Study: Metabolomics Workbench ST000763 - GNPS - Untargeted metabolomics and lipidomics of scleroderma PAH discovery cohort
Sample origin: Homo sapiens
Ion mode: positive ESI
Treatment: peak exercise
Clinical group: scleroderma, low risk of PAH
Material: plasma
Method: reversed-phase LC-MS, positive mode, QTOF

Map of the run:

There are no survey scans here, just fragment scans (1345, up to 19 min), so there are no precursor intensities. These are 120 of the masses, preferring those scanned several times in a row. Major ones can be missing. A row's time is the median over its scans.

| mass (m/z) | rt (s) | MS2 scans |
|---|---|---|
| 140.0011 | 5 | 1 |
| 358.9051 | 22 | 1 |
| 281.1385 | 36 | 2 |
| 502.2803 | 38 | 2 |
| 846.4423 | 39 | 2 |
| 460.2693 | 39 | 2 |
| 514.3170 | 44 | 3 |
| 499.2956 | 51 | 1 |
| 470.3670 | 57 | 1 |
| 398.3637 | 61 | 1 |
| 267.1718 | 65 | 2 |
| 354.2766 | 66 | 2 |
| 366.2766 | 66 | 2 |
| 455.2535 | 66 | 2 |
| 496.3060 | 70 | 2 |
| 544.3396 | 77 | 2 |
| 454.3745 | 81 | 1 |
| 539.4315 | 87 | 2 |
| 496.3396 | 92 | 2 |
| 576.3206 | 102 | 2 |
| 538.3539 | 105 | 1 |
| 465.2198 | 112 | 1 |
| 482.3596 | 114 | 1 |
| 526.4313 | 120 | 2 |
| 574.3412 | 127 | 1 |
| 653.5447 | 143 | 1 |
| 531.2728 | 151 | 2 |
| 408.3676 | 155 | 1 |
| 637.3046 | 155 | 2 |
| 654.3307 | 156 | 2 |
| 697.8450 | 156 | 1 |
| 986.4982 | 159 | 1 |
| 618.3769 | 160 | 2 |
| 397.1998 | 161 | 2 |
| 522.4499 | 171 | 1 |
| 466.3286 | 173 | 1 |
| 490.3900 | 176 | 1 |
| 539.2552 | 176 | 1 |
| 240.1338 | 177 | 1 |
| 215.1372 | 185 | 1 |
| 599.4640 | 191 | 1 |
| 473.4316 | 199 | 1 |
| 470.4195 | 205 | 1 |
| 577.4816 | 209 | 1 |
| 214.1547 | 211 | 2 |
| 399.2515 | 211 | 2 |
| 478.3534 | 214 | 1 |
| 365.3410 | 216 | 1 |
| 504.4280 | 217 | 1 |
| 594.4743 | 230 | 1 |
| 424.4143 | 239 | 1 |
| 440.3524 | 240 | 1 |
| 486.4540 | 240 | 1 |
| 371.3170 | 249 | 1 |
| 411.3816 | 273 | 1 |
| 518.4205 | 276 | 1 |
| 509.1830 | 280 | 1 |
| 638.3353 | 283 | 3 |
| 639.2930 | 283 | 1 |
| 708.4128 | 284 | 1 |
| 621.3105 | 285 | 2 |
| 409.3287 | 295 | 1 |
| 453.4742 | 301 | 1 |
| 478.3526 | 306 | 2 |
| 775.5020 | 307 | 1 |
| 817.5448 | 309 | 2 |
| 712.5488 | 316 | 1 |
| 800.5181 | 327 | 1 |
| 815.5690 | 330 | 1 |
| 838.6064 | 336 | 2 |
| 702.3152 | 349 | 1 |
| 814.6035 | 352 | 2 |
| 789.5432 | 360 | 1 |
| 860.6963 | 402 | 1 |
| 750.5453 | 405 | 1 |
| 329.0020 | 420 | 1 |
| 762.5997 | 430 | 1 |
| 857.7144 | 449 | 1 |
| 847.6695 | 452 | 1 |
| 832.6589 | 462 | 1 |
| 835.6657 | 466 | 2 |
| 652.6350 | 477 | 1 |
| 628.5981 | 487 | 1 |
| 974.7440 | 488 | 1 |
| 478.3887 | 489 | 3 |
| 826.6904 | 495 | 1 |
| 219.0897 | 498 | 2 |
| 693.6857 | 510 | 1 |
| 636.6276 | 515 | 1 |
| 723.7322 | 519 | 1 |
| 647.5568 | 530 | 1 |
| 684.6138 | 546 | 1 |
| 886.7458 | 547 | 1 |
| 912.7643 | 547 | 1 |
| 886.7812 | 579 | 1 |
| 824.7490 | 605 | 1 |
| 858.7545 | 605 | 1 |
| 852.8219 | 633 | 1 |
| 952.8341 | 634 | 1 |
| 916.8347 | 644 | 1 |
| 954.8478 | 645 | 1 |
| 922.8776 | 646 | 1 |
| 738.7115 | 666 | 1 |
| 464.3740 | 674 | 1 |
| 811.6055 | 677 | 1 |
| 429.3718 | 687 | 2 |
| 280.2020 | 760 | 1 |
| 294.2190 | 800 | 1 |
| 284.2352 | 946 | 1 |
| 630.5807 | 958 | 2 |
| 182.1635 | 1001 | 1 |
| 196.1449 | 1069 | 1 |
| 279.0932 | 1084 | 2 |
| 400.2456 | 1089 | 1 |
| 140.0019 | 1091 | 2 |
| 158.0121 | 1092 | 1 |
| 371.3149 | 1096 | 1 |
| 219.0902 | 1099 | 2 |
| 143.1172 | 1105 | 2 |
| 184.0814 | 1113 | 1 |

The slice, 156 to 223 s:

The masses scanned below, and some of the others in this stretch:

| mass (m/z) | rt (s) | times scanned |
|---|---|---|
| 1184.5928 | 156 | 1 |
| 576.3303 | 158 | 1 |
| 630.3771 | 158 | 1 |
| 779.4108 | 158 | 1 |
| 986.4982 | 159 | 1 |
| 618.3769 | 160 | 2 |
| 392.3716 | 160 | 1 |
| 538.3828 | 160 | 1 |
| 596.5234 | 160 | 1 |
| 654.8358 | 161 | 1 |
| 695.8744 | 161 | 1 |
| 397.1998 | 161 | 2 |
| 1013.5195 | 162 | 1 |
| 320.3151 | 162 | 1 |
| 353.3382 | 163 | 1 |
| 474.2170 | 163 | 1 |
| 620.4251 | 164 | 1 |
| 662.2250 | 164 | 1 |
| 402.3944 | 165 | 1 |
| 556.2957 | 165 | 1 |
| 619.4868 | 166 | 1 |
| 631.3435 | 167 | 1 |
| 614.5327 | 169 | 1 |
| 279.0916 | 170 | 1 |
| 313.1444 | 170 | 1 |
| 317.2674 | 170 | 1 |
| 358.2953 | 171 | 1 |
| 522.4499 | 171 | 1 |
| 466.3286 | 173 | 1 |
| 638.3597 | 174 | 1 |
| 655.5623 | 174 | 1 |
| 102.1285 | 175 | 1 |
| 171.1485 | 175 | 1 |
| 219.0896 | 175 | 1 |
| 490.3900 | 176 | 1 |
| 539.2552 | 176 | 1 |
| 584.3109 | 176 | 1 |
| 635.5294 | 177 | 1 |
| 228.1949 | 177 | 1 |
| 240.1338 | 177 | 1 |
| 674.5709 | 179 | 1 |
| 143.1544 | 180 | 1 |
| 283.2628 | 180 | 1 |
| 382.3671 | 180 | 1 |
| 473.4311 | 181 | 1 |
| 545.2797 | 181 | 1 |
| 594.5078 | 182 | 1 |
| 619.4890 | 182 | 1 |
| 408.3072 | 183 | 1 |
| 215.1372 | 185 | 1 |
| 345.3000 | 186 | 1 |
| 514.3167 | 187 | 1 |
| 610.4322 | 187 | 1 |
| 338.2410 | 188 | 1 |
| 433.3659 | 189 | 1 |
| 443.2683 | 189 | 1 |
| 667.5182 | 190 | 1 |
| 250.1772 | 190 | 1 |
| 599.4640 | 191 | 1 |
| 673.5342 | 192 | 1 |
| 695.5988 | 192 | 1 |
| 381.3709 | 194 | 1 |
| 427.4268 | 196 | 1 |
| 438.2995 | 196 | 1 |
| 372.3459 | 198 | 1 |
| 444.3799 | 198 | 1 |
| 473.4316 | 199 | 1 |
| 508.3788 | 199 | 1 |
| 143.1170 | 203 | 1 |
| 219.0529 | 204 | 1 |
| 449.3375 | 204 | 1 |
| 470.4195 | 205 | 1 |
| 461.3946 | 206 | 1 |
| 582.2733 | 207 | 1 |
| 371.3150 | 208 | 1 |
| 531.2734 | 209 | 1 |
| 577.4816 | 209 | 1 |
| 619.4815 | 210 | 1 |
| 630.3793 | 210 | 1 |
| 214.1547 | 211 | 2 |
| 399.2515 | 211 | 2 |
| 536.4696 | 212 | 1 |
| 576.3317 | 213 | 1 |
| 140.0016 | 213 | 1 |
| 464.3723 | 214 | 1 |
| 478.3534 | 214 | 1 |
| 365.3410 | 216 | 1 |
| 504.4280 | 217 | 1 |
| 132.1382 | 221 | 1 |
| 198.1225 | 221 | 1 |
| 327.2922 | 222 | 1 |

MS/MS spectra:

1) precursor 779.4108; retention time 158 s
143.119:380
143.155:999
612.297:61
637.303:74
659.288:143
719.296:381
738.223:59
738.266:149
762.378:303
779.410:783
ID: By mass alone: 143.155 C8H19N2+, 143.119 C7H15N2O+.

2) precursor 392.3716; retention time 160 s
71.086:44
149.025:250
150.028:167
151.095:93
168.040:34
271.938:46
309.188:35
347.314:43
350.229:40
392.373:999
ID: Mass differences fit C2H7N to 347.314. By mass alone: 71.086 C5H11+.

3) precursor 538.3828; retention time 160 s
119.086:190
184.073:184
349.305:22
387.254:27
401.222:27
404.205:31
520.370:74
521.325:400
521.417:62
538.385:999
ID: The ion is C27H57NO7P+.

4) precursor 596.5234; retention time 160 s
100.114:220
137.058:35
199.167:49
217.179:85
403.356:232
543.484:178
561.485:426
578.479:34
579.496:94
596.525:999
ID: Mass differences fit NH3 to 579.496, H2O + NH3 to 561.485.

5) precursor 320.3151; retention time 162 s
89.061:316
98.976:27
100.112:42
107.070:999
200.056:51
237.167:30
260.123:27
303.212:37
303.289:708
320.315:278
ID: [M+NH4]+ of C18H38O3; a weak lead is 2-(2-tetradecoxyethoxy)ethanol, CCCCCCCCCCCCCCOCCOCCO or something close to it.
Peak formulas, by exact mass:
  107.070 C4H11O3+
  303.289 C18H39O3+ loss of NH3
  320.315 precursor

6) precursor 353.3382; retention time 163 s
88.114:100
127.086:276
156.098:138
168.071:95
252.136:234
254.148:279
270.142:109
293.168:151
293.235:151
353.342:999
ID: Not annotated.

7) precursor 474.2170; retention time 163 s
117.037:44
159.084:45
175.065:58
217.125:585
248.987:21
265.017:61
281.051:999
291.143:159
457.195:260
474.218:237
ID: Reads as siloxane background ion.

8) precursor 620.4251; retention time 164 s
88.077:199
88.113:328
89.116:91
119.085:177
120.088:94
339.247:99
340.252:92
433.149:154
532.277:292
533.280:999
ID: By mass alone: 88.113 C5H14N+, 88.077 C4H10NO+.

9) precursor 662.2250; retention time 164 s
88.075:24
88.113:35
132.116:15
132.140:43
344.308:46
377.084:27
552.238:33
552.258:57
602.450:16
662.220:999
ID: By mass alone: 88.113 C5H14N+, 88.075 C4H10NO+.

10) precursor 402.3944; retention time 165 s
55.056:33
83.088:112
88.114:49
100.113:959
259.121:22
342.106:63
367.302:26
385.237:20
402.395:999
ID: Best ion formula, uncertain: C24H52NO3+. A better scan would help confirm this.
Peak formulas, by exact mass:
  100.113 C6H14N+
  402.395 precursor

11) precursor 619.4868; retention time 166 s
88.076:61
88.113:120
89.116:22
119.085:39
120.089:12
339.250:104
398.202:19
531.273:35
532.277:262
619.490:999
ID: Best ion formula, uncertain: C36H68NaO6+. Another ion of the same compound would help confirm this.

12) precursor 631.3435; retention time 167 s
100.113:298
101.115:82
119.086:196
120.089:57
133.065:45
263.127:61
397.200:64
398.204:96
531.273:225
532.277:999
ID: By mass alone: 119.086 C9H11+, 100.113 C6H14N+.

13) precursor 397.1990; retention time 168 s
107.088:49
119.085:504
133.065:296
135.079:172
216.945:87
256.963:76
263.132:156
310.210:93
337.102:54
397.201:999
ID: Best ion formula, uncertain: C24H29O5+. A better scan would help confirm this.
Peak formulas, by exact mass:
  119.085 C9H11+
  133.065 C9H9O+
  397.201 precursor

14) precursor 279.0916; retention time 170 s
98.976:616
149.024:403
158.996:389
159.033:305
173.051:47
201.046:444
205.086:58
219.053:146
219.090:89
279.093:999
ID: Reads as metal adduct ion.

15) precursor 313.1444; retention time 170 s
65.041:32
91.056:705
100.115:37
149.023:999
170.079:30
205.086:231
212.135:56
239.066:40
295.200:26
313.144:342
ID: Likely Benzyl butyl phthalate, CCCCOC(=O)c1ccccc1C(=O)OCc1ccccc1 or a close isomer (C19H20O4, [M+H]+). Likely class: Benzene and substituted derivatives. A better scan would help confirm this.
Peak formulas, by exact mass:
  149.023 C8H5O3+ loss of C11H16O
  205.086 C12H13O3+ loss of C7H8O
  313.144 precursor

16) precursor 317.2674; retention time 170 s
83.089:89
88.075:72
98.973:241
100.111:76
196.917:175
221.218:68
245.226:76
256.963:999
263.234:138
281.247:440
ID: Best ion formula, uncertain: C18H37O4+.

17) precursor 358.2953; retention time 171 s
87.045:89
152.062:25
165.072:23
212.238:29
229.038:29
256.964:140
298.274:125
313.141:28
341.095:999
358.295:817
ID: Best ion formula, uncertain: C20H40NO4+. Some main peaks are unassigned, so the spectrum may be mixed.

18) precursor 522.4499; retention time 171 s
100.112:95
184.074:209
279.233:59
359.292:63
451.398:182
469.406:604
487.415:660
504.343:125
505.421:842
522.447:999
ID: Mass differences fit H2O + NH3 to 487.415. By mass alone: 100.112 C6H14N+.

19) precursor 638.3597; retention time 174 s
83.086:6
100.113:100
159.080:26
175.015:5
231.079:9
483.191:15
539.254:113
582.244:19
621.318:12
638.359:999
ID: By mass alone: 100.113 C6H14N+, 83.086 C6H11+.

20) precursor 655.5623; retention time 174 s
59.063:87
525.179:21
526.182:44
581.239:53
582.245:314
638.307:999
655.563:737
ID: Best ion formula, uncertain: C38H75N2O6+. Another ion of the same compound would help confirm this. Some main peaks are unassigned, so the spectrum may be mixed.

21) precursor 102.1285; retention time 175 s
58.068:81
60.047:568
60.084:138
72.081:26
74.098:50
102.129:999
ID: Best ion formula, uncertain: C6H16N+.

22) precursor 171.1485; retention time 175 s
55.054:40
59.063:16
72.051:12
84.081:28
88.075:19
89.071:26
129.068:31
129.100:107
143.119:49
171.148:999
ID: Best ion formula, uncertain: C9H19N2O+. A better scan would help confirm this.

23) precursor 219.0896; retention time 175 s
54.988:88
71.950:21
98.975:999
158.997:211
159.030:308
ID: Reads as metal adduct ion.

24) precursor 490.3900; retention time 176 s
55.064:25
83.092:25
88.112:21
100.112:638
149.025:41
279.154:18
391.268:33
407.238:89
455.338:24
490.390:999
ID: Ion C30H52NO4+, likely [M+H]+ of C30H51NO4; structure open.
Peak formulas, by exact mass:
  100.112 C6H14N+
  490.390 precursor

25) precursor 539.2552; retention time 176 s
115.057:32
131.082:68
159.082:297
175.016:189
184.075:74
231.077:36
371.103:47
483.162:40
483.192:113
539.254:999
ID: Mass differences fit C4H8 to 483.192.

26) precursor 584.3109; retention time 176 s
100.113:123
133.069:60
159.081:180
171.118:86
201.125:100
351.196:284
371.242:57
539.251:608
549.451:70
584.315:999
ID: Mass differences fit C2H7N to 539.251. By mass alone: 171.118 C13H15+, 100.113 C6H14N+.

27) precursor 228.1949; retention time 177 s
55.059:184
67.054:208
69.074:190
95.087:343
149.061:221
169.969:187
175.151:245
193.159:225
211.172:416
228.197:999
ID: The ion is C13H26NO2+. A better scan would help confirm this.

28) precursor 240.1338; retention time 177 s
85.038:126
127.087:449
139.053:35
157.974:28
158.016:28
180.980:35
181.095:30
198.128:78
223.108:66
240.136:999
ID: Mass differences fit NH3 to 223.108. Ranked ion formulas (unconfirmed): C11H18N3O3+, score 0.35.

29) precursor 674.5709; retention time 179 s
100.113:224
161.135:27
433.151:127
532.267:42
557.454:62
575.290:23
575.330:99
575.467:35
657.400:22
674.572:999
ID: Best ion formula, uncertain: C42H76NO5+. A better scan would help confirm this.
Peak formulas, by exact mass:
  100.113 C6H14N+
  557.454 C36H61O4+ loss of C6H15NO
  575.467 C36H63O5+ loss of C6H13N
  674.572 precursor

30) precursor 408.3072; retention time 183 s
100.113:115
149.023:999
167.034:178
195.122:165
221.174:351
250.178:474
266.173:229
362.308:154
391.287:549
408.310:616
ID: The ion is C24H42NO4+. Likely class: Benzene and substituted derivatives.
Peak formulas, by exact mass:
  149.023 C8H5O3+
  167.034 C8H7O4+
  221.174 C11H25O4+ loss of C13H17N
  266.173 C15H24NO3+ loss of C9H18O
  362.308 C23H40NO2+ loss of CH2O2
  391.287 C24H39O4+ loss of NH3
  408.310 precursor

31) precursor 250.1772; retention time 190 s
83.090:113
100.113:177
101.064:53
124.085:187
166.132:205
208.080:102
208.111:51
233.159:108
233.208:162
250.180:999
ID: The ion is C13H25NNaO2+. Another ion of the same compound would help confirm this.

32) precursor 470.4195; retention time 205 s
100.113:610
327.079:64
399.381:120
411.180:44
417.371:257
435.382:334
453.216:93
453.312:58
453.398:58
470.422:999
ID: The ion is C28H56NO4+.
Peak formulas, by exact mass:
  399.381 C25H51O3+ loss of C3H5NO
  417.371 C28H49O2+ loss of 2 H2O + NH3
  435.382 C28H51O3+ loss of H2O + NH3
  453.398 C28H53O4+ loss of NH3
  470.422 precursor

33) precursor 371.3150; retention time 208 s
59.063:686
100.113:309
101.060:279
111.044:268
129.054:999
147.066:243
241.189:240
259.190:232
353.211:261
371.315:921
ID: Ion C22H43O4+, likely [M+H]+ of C22H42O4; structure open. Likely class: Fatty Acyls.
Peak formulas, by exact mass:
  101.060 C5H9O2+
  111.044 C6H7O2+
  129.054 C6H9O3+
  147.066 C6H11O4+
  259.190 C14H27O4+ loss of C8H16
  371.315 precursor

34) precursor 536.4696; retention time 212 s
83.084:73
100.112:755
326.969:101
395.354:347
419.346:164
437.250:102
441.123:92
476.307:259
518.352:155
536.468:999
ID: By mass alone: 100.112 C6H14N+, 83.084 C6H11+.

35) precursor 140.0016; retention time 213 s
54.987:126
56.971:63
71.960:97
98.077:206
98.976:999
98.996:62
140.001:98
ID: Reads as inorganic or metal-containing ion. A better scan would help confirm this.

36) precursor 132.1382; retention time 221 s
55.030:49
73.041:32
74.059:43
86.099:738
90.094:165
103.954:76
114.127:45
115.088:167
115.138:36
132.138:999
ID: The ion is C7H18NO+. A better scan would help confirm this. Some main peaks are unassigned, so the spectrum may be mixed.

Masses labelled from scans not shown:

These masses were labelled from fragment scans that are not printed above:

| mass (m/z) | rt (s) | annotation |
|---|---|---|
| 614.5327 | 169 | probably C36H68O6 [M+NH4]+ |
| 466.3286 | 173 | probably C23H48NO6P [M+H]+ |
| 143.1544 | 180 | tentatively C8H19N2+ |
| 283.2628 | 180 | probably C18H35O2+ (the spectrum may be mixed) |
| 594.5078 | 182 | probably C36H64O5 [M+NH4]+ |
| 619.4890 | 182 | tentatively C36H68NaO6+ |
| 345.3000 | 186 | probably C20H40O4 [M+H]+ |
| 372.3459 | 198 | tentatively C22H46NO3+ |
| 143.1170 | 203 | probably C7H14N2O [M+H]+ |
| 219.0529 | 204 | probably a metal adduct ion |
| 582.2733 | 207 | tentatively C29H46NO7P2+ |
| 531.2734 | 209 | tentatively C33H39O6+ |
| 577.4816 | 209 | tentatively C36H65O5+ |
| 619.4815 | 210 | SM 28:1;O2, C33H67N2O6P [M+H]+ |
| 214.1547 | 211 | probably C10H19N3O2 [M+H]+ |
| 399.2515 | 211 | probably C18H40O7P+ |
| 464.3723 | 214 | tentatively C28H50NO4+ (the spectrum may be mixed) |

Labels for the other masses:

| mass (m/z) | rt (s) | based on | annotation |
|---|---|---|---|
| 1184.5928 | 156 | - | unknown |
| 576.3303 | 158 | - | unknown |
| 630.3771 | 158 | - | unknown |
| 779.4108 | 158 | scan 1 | unknown |
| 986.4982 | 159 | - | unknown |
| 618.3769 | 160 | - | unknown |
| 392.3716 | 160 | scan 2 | unknown |
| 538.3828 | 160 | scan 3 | probably C27H57NO7P+ |
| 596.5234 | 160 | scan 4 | unknown |
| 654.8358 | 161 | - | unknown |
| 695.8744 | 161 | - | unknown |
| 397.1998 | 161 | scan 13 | tentatively C24H29O5+ |
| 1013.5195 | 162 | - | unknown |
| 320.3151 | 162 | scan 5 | tentatively 2-(2-tetradecoxyethoxy)ethanol or an isomer, C18H38O3 [M+NH4]+, usually a lab contaminant |
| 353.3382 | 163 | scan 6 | unknown |
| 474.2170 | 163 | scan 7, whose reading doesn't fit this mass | unknown |
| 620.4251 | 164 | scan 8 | unknown |
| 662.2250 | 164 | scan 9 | unknown |
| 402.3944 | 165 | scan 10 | tentatively C24H52NO3+ |
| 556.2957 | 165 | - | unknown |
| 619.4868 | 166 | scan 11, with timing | probably [M+Na]+ of the molecule that gives 614.5327 (C36H68O6) |
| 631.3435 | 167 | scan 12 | unknown |
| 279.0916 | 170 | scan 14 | probably a metal adduct ion |
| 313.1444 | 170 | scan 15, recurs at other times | likely Benzyl butyl phthalate or an isomer, C19H20O4 [M+H]+, usually a lab contaminant (perhaps background, or a peak's tail) |
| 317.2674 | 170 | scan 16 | tentatively C18H37O4+ |
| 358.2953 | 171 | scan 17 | tentatively C20H40NO4+ (the spectrum may be mixed) |
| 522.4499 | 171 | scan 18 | unknown |
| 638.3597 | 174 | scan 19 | unknown |
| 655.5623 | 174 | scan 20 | tentatively C38H75N2O6+ (the spectrum may be mixed) |
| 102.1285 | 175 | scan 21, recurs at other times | tentatively C6H16N+ (perhaps background, or a peak's tail) |
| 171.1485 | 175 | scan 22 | tentatively C9H19N2O+ |
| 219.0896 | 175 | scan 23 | probably a metal adduct ion |
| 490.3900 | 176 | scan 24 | probably C30H51NO4 [M+H]+ |
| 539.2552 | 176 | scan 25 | unknown |
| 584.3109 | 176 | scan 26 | unknown |
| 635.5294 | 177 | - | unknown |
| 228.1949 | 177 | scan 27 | probably C13H26NO2+ |
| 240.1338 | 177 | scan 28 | unknown |
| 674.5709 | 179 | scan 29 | tentatively C42H76NO5+ |
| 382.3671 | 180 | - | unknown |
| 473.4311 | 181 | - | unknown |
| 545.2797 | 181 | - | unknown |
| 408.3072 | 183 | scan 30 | C24H42NO4+ |
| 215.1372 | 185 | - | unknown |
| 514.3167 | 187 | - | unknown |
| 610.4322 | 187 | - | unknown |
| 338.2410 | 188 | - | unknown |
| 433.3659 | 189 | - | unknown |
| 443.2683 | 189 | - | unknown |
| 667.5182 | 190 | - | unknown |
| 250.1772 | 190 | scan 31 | probably C13H25NNaO2+ |
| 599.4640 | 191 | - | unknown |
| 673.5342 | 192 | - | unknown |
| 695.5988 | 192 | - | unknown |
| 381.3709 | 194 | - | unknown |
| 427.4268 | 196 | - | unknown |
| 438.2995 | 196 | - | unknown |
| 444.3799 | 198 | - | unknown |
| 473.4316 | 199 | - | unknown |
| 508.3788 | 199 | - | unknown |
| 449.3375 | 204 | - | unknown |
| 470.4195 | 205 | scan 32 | C28H56NO4+ |
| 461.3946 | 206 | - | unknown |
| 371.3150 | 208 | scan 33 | probably C22H42O4 [M+H]+ |
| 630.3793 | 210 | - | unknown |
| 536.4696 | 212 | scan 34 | unknown |
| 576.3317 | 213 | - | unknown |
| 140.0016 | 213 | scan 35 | probably an inorganic or metal-containing ion |
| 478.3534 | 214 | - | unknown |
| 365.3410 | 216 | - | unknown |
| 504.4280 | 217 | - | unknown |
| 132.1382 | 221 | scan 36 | probably C7H18NO+ (the spectrum may be mixed) |
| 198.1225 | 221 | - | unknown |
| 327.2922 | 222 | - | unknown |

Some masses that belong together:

- At 169 s, 2 masses probably come from one molecule, C36H68O6: 614.5327 [M+NH4]+ and 619.4868 [M+Na]+.